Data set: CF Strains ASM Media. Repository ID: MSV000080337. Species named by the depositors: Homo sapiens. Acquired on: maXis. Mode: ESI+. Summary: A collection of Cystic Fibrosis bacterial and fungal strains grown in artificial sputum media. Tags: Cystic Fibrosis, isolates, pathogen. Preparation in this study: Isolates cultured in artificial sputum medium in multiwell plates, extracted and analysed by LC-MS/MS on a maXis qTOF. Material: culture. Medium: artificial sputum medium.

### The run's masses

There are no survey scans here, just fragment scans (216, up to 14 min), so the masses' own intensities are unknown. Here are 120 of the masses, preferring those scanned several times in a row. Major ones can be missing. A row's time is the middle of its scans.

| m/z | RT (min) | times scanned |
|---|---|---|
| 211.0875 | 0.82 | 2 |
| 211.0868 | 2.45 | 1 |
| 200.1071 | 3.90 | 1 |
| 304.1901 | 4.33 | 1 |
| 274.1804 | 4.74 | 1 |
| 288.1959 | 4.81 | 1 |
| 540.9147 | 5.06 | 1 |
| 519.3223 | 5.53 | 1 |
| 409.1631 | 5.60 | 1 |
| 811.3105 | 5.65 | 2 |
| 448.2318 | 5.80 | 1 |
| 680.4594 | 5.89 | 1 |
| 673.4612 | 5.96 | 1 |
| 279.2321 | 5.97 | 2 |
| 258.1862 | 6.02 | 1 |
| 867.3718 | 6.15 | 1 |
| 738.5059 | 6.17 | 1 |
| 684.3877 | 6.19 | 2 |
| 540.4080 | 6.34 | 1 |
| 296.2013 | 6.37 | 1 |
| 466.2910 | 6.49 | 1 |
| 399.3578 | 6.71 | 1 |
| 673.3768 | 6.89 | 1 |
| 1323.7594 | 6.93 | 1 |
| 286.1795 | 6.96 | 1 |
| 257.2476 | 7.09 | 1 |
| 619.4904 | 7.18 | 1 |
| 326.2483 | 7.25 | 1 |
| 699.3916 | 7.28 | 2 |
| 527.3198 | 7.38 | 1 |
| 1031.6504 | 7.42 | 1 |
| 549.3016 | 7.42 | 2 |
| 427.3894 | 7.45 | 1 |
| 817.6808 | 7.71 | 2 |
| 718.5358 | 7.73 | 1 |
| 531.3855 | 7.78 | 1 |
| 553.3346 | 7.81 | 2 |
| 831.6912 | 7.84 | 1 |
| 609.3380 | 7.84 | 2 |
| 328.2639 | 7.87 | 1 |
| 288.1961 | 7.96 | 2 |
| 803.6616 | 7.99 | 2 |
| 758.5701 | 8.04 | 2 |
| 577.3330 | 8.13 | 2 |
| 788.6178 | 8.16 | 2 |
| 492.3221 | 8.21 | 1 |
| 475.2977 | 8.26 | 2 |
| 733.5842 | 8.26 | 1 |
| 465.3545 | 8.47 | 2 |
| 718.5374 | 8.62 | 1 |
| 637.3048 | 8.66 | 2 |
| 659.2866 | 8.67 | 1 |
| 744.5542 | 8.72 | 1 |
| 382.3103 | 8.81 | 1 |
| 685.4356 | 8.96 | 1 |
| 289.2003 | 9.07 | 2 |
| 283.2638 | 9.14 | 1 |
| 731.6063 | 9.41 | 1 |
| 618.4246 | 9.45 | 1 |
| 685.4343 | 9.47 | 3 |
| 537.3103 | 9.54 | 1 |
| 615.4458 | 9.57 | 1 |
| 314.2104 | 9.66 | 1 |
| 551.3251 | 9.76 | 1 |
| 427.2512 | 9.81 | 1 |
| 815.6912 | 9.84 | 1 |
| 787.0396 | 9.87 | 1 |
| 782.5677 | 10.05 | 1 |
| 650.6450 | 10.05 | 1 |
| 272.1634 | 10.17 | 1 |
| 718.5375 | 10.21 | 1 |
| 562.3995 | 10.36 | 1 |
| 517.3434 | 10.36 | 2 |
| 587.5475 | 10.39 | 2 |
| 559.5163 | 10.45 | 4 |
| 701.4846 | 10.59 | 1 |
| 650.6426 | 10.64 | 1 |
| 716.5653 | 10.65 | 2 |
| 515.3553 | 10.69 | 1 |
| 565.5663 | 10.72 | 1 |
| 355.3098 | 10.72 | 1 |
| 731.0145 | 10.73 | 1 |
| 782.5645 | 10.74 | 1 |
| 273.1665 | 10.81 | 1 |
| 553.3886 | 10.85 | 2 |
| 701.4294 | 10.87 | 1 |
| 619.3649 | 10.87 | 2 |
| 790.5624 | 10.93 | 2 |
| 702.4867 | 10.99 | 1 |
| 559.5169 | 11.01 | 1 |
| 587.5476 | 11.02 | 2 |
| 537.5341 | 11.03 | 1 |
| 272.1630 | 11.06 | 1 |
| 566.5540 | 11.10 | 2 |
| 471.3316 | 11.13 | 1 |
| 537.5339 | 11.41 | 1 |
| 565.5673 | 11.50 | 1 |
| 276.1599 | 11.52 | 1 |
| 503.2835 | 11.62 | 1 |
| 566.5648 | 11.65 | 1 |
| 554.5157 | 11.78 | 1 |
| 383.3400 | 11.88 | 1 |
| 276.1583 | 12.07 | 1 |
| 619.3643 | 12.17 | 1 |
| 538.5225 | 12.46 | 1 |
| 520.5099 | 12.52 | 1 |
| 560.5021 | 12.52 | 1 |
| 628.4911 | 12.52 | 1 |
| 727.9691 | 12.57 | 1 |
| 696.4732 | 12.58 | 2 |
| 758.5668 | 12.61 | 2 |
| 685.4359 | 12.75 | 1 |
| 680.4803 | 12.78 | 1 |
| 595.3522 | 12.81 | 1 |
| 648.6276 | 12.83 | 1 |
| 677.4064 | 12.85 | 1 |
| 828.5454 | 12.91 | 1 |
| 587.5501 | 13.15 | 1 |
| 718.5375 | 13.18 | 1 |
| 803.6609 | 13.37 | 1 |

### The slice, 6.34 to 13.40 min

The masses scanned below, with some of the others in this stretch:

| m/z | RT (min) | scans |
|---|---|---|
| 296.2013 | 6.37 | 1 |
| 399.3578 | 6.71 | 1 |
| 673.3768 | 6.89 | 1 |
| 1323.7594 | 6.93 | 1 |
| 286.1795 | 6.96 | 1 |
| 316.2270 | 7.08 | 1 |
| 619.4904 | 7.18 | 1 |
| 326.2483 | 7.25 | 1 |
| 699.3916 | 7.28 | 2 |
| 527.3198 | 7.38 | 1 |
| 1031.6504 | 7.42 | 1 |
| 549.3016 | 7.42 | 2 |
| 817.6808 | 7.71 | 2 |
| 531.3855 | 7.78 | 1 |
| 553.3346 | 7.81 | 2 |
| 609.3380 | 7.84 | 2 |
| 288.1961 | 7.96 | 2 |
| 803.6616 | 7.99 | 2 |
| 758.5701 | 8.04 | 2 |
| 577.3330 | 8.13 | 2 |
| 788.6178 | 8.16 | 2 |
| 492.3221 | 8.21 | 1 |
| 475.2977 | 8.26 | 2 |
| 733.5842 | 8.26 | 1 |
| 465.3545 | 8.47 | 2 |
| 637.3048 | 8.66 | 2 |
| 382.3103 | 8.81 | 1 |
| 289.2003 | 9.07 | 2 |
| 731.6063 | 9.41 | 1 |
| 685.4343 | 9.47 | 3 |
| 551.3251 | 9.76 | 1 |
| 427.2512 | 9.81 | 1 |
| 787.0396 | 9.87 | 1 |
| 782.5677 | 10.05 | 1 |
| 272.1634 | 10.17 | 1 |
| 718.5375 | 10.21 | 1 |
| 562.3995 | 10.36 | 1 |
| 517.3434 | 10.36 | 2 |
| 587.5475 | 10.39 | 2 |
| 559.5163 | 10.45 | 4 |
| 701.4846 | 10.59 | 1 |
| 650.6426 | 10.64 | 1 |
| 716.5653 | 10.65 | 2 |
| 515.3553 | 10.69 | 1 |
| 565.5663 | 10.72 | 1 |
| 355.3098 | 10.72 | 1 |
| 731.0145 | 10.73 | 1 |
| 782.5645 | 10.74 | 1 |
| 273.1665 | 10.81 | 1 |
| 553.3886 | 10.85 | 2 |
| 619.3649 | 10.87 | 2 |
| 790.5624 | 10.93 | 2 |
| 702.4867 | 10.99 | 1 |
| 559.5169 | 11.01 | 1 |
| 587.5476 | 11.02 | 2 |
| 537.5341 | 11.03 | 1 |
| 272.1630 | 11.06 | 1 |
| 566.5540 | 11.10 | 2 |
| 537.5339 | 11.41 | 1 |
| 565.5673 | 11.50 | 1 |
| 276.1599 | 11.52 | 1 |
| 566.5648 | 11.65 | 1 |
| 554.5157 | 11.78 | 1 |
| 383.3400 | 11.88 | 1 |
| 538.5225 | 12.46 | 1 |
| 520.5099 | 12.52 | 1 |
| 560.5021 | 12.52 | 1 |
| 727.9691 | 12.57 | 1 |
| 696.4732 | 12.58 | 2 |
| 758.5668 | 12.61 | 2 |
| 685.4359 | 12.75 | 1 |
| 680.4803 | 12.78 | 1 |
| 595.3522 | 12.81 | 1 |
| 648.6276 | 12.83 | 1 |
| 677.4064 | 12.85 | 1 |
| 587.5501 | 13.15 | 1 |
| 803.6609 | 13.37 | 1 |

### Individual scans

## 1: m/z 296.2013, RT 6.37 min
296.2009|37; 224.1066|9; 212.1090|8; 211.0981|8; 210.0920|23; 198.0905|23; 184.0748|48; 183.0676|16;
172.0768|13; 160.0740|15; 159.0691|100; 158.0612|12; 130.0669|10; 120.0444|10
Candidate ion formulas, none certain: C20H26NO+ 0.83. The first would be C20H25NO as [M+H]+. Under C20H26NO+: peaks explained: 224.1066 C15H14NO+, 210.0920 C14H12NO+, 198.0905 C13H12NO+, 184.0748 C12H10NO+, 172.0768 C11H10NO+, 158.0612 C10H8NO+, 120.0444 C7H6NO+.

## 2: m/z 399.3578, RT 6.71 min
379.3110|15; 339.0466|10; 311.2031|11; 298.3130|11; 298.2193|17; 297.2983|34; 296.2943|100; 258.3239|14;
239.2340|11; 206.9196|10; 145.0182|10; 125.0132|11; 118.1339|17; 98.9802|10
C23H47N2O3+; most likely C23H46N2O3 as [M+H]+. No structure assigned.

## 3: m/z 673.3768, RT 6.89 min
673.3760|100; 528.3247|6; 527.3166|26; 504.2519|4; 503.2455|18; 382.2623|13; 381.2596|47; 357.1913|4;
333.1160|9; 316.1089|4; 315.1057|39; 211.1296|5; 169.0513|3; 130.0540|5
[M+Na]+ of C32H58O13; a weak lead is Rha-Rha-C10-C10, CCCCCCCC(CC(=O)O)OC(=O)CC(CCCCCCC)OC1OC(C)C(O)C(O)C1OC1OC(C)C(O)C(O)C1O or something close to it.
Peak assignments:
  m/z 211.1296 C10H20NaO3+
  m/z 381.2596 C20H38NaO5+
  m/z 527.3166 C26H48NaO9+
  m/z 673.3760 C32H58NaO13+ precursor

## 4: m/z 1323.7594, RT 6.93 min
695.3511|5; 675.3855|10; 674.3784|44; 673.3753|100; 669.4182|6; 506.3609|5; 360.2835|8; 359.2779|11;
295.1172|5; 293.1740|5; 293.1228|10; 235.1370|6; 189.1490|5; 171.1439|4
Appears at about the same time as scan 3, and together they fit one molecule, C32H58O13, as [M+Na]+ there and [2M+Na]+ here. So this ion is probably C64H116NaO26+.

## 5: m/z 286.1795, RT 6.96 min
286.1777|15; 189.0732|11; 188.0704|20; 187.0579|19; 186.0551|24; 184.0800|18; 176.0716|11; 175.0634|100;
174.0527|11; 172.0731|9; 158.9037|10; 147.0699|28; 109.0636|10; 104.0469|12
C18H24NO2+; most likely C18H23NO2 as [M+H]+. No structure assigned.
Peak assignments:
  m/z 109.0636 C7H9O+
  m/z 176.0716 C10H10NO2+
  m/z 186.0551 C11H8NO2+
  m/z 188.0704 C11H10NO2+ (loss of C7H14)
  m/z 286.1777 C18H24NO2+ precursor
Chance of each structure for C18H23NO2 [M+H]+:
  1-hydroxy-2-(non-1-en-1-yl)quinolin-4-one, CCCCCCCC=Cc1cc(=O)c2ccccc2n1O 0.10
  something else 0.90

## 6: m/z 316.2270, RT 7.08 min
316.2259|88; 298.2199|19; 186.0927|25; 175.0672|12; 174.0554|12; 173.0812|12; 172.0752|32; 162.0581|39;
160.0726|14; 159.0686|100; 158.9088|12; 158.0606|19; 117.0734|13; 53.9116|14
C20H30NO2+; most likely C20H29NO2 as [M+H]+. No structure assigned.
Peak assignments:
  m/z 158.0606 C10H8NO+
  m/z 172.0752 C11H10NO+
  m/z 174.0554 C10H8NO2+
  m/z 186.0927 C12H12NO+
  m/z 316.2259 C20H30NO2+ precursor

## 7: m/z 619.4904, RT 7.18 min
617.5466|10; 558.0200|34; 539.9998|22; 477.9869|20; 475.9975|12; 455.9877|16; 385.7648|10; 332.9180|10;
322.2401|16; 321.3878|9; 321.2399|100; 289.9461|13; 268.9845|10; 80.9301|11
Composition C36H68NaO6+; not identified further. A better scan would help confirm this. Much of the strong signal is not assigned to this ion.

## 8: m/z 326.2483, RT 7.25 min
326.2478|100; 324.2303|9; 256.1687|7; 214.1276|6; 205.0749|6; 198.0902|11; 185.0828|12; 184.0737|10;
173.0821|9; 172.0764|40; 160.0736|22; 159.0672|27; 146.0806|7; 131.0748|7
Composition C22H32NO+; not identified further.

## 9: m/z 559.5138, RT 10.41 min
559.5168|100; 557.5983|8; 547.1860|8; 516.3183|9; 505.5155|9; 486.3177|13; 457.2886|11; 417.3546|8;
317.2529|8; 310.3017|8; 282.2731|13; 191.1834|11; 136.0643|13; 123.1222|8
Ion formula probably C34H68N2NaO2+. This ion alone may not settle the call.

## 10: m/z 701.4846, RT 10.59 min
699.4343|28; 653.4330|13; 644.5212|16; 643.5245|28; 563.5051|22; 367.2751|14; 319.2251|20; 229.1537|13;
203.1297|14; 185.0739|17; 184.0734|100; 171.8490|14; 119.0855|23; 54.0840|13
Small ions: 119.0855 C9H11+.

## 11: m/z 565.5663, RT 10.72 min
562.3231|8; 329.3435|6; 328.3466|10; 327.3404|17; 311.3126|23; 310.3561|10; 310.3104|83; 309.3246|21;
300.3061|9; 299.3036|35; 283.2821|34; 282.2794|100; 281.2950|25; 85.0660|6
Likely N-[2-(hexadecanoylamino)ethyl]octadecanamide, CCCCCCCCCCCCCCCCCC(=O)NCCNC(=O)CCCCCCCCCCCCCCC or a close isomer (C36H72N2O2, [M+H]+).
Peak assignments:
  m/z 85.0660 C5H9O+
  m/z 281.2950 C18H37N2+
  m/z 282.2794 C18H36NO+
  m/z 299.3036 C18H39N2O+
  m/z 309.3246 C20H41N2+
  m/z 310.3104 C20H40NO+
  m/z 329.3435 C21H45O2+

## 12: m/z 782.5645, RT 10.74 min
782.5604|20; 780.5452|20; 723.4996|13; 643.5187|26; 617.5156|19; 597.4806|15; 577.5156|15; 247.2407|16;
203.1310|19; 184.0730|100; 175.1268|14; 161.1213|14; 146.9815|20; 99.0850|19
Ion formula probably C42H82NNaO8P+. A better scan would help confirm this.
Peak assignments:
  m/z 146.9815 C2H5NaO4P+
  m/z 723.4996 C39H73NaO8P+ (loss of C3H9N)
  m/z 782.5604 C42H82NNaO8P+ precursor

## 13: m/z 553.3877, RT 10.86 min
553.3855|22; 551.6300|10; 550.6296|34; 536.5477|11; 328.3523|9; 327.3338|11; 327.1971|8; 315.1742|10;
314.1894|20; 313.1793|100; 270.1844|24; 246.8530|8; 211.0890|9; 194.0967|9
[M+Na]+ of C33H54O5; a weak lead is vitamin e succinate, Cc1c(C)c2c(c(C)c1OC(=O)CCC(=O)O)CCC(C)(CCCC(C)CCCC(C)CCCC(C)C)O2 or something close to it.
Peak assignments:
  m/z 327.1971 C21H27O3+
  m/z 553.3855 C33H54NaO5+ precursor

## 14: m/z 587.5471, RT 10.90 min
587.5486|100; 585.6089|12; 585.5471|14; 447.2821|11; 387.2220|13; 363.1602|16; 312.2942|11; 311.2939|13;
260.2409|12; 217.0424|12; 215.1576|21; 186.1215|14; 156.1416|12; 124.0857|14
Ion formula probably C36H72N2NaO2+. This ion alone may not settle the call. Much of the strong signal is not assigned to this ion.

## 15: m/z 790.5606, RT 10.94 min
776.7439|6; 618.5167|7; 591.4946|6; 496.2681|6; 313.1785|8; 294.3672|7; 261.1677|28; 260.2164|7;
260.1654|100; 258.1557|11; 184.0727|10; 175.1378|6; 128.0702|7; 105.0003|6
Ion formula probably C42H81NO10P+.
Peak assignments:
  m/z 128.0702 C6H10NO2+
  m/z 184.0727 C5H15NO4P+
  m/z 260.1654 C16H22NO2+
  m/z 496.2681 C22H43NO9P+

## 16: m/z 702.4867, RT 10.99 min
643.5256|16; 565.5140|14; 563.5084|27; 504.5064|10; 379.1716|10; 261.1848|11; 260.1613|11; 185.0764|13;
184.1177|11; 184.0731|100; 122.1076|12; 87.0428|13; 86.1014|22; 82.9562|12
Small ions: 87.0428 C4H7O2+.

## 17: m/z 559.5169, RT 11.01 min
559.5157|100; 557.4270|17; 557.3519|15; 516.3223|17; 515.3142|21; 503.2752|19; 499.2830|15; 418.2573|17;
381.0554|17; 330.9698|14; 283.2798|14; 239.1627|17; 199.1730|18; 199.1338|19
Composition C34H68N2NaO2+; not identified further. This ion alone may not settle the call. Much of the strong signal is not assigned to this ion.

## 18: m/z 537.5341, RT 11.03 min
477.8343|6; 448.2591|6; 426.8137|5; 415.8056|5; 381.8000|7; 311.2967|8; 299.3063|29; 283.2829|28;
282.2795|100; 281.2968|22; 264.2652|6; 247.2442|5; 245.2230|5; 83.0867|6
[M+H]+ of C34H68N2O2; a weak lead is N-[2-(hexadecanoylamino)ethyl]hexadecanamide, CCCCCCCCCCCCCCCC(=O)NCCNC(=O)CCCCCCCCCCCCCCC or something close to it.
Peak assignments:
  m/z 83.0867 C6H11+
  m/z 245.2230 C13H29N2O2+
  m/z 247.2442 C18H31+
  m/z 281.2968 C18H37N2+
  m/z 282.2795 C18H36NO+
  m/z 299.3063 C18H39N2O+
  m/z 311.2967 C20H39O2+

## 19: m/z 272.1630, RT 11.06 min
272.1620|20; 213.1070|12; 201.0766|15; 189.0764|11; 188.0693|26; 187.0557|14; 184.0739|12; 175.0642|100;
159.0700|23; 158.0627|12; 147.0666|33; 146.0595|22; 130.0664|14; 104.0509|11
Candidate ion formulas, none certain: C17H22NO2+ 0.42.

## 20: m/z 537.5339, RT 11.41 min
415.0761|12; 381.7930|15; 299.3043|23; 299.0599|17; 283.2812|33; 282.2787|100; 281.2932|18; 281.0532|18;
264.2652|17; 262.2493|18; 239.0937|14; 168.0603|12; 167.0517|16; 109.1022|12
Small ions: 109.1022 C8H13+.

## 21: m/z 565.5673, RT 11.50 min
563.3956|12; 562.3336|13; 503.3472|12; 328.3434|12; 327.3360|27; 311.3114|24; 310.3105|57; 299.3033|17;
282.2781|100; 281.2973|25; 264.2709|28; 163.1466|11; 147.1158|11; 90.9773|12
Ion formula probably C36H73N2O2+.
Peak assignments:
  m/z 147.1158 C11H15+
  m/z 264.2709 C18H34N+
  m/z 281.2973 C18H37N2+
  m/z 282.2781 C18H36NO+
  m/z 299.3033 C18H39N2O+
  m/z 310.3105 C20H40NO+
  m/z 327.3360 C20H43N2O+
Chance of each structure for C36H72N2O2 [M+H]+:
  N-[2-(hexadecanoylamino)ethyl]octadecanamide, CCCCCCCCCCCCCCCCCC(=O)NCCNC(=O)CCCCCCCCCCCCCCC 0.29
  N-[4-(hexadecanoylamino)butyl]hexadecanamide, CCCCCCCCCCCCCCCC(=O)NCCCCNC(=O)CCCCCCCCCCCCCCC 0.06
  something else 0.65

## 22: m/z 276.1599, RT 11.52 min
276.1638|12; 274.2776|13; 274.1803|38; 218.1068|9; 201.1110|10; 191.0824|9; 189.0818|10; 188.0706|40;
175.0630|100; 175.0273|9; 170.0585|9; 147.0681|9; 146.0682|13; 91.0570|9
C16H22NO3+; most likely C16H21NO3 as [M+H]+. No structure assigned.
Peak assignments:
  m/z 188.0706 C11H10NO2+ (loss of C5H12O)

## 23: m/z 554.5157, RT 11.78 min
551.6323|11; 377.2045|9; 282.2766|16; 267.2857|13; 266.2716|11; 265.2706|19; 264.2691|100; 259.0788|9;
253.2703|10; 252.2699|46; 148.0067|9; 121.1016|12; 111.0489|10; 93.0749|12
Likely the lipid Cer 34:1;O3 (C34H67NO4, [M+H]+).
Peak assignments:
  m/z 121.1016 C9H13+
  m/z 252.2699 C17H34N+
  m/z 264.2691 C18H34N+

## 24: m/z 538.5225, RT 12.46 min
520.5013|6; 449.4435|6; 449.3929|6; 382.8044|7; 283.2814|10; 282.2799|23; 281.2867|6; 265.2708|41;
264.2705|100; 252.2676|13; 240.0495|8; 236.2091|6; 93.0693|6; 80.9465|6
Lipid: Cer 18:1;O2/16:0 (C34H67NO3, [M+H]+).
Peak assignments:
  m/z 93.0693 C7H9+
  m/z 252.2676 C17H34N+
  m/z 264.2705 C18H34N+
  m/z 282.2799 C18H36NO+

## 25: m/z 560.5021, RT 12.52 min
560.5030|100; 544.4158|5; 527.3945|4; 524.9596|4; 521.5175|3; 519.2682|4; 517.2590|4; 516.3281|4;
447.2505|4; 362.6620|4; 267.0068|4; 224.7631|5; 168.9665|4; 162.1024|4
Comes out with scan 24, and together they fit one molecule, C34H67NO3, as [M+H]+ there and [M+Na]+ here. The ion is then C34H67NNaO3+.

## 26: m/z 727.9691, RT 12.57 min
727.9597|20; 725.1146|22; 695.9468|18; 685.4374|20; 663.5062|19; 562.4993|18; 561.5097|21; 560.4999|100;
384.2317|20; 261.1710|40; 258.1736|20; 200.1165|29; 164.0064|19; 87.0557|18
Mass differences fit CH4O to 695.9468. Small ions: 87.0557 C3H7N2O+.

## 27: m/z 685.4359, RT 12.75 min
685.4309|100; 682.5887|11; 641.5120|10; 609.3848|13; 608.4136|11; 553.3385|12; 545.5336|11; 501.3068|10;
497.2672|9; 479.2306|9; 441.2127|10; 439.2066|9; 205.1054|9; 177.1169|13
Ion formula probably C42H63NaO4P+. This ion alone may not settle the call.

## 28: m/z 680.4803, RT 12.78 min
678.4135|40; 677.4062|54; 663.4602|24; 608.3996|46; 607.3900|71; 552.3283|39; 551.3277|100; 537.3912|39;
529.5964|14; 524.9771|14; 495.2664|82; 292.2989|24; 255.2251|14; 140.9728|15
Ion formula probably C42H67NO4P+.
Peak assignments:
  m/z 292.2989 C20H38N+
  m/z 495.2664 C30H40O4P+
  m/z 551.3277 C34H48O4P+
  m/z 607.3900 C38H56O4P+ (loss of C4H11N)

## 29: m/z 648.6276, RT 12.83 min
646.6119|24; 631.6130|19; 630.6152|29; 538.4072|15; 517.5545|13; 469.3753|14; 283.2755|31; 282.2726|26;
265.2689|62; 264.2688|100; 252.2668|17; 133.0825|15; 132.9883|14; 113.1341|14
Likely the lipid Cer 42:2;O2 (C42H81NO3, [M+H]+). Much of the strong signal is not assigned to this ion.

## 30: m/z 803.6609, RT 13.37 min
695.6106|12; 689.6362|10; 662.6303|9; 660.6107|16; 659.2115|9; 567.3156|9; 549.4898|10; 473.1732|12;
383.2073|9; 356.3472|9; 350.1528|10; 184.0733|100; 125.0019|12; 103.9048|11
Tentatively the lipid SM 40:1;O3 (C45H91N2O7P, [M+H]+). A better scan would help confirm this.
Peak assignments:
  m/z 184.0733 C5H15NO4P+
  m/z 549.4898 C35H65O4+

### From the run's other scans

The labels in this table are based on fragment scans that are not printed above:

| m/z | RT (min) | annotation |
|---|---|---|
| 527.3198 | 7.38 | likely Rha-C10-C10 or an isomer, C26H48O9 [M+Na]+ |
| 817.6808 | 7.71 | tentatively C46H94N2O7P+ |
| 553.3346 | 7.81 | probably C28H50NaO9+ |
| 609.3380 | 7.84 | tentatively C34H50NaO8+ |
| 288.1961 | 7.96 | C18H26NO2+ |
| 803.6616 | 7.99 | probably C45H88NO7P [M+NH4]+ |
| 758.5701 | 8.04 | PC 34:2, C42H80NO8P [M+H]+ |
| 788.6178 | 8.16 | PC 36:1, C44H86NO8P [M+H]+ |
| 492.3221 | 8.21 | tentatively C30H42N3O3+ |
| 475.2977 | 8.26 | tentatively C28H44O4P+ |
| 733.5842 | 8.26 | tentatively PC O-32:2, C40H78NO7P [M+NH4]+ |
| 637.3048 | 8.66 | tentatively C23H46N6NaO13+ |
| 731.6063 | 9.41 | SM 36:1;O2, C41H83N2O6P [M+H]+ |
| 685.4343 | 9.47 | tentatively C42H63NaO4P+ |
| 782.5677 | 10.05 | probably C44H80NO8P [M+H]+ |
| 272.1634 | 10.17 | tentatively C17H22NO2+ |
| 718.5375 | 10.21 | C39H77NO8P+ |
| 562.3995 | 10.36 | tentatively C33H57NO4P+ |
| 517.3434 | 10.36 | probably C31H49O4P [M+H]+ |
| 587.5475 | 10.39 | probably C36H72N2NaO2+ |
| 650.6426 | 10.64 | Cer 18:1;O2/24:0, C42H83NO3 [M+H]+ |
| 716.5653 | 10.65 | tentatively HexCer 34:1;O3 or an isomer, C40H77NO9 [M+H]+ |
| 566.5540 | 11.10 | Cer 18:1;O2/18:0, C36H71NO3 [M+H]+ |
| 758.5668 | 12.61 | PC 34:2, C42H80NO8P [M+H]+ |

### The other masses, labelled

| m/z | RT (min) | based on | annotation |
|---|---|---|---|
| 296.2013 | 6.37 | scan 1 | no label |
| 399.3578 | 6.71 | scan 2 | probably C23H46N2O3 [M+H]+ |
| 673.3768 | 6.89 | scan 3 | tentatively Rha-Rha-C10-C10 or an isomer, C32H58O13 [M+Na]+ |
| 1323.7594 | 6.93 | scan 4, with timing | probably [2M+Na]+ of the molecule that gives 673.3768 (tentatively Rha-Rha-C10-C10 or an isomer) |
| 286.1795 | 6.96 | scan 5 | probably C18H23NO2 [M+H]+ |
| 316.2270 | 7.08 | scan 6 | probably C20H29NO2 [M+H]+ |
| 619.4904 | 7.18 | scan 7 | probably C36H68NaO6+ (the spectrum may be mixed) |
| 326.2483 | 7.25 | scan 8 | probably C22H32NO+ |
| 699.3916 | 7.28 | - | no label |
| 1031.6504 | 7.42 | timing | probably [2M+Na]+ of the molecule that gives 527.3198 (likely Rha-C10-C10 or an isomer) |
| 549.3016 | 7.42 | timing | probably [M+2Na-H]+ of the molecule that gives 527.3198 (likely Rha-C10-C10 or an isomer) |
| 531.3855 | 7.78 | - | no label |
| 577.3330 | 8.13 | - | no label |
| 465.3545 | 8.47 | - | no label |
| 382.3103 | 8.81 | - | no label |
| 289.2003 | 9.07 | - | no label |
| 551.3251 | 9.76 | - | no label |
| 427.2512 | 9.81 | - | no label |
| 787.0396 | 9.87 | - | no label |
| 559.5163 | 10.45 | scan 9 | tentatively C34H68N2NaO2+ |
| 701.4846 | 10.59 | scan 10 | no label |
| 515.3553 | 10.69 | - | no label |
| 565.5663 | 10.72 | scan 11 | likely N-[2-(hexadecanoylamino)ethyl]octadecanamide or an isomer, C36H72N2O2 [M+H]+, usually a lab contaminant |
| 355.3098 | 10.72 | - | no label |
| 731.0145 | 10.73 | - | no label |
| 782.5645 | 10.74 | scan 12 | tentatively C42H82NNaO8P+ |
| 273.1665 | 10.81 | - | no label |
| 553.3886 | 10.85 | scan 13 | tentatively vitamin e succinate or an isomer, C33H54O5 [M+Na]+ |
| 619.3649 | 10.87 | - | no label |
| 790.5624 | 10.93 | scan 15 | tentatively C42H81NO10P+ |
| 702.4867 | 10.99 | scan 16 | no label |
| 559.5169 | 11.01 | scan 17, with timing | probably [M+Na]+ of the molecule that gives 537.5341 (tentatively N-[2-(hexadecanoylamino)ethyl]hexadecanamide or an isomer), usually a lab contaminant |
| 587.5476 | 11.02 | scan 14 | tentatively C36H72N2NaO2+ (the spectrum may be mixed) |
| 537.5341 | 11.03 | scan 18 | tentatively N-[2-(hexadecanoylamino)ethyl]hexadecanamide or an isomer, C34H68N2O2 [M+H]+, usually a lab contaminant |
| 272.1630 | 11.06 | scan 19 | no label |
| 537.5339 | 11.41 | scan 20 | no label |
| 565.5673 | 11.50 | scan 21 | tentatively C36H73N2O2+ |
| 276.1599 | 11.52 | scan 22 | probably C16H21NO3 [M+H]+ |
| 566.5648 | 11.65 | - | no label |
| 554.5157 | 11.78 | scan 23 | likely Cer 34:1;O3, C34H67NO4 [M+H]+ |
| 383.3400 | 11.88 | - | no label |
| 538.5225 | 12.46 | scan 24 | Cer 18:1;O2/16:0, C34H67NO3 [M+H]+ |
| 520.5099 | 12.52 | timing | probably [M+H-H2O]+ of the molecule that gives 538.5225 (Cer 18:1;O2/16:0) |
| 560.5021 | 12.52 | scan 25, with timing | probably [M+Na]+ of the molecule that gives 538.5225 (Cer 18:1;O2/16:0) |
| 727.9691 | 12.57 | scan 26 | no label |
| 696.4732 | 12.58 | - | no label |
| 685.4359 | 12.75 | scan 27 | tentatively C42H63NaO4P+ |
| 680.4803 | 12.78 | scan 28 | tentatively C42H67NO4P+ |
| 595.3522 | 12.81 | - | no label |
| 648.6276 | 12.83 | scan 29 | likely Cer 42:2;O2, C42H81NO3 [M+H]+ (the spectrum may be mixed) |
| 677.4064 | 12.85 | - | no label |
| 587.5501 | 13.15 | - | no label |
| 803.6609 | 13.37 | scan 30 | tentatively SM 40:1;O3, C45H91N2O7P [M+H]+ |

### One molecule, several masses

- At 6.89 min, 2 masses probably come from one molecule, tentatively Rha-Rha-C10-C10 or an isomer (C32H58O13): 673.3768 [M+Na]+ and 1323.7594 [2M+Na]+.
- At 7.38 min, 3 masses probably come from one molecule, likely Rha-C10-C10 or an isomer (C26H48O9): 527.3198 [M+Na]+, 549.3016 [M+2Na-H]+ and 1031.6504 [2M+Na]+.
- At 11.03 min, 2 masses probably come from one molecule, tentatively N-[2-(hexadecanoylamino)ethyl]hexadecanamide or an isomer (C34H68N2O2), usually a lab contaminant: 537.5341 [M+H]+ and 559.5169 [M+Na]+.
- At 12.46 min, 3 masses probably come from one molecule, Cer 18:1;O2/16:0 (C34H67NO3): 538.5225 [M+H]+, 560.5021 [M+Na]+ and 520.5099 [M+H-H2O]+.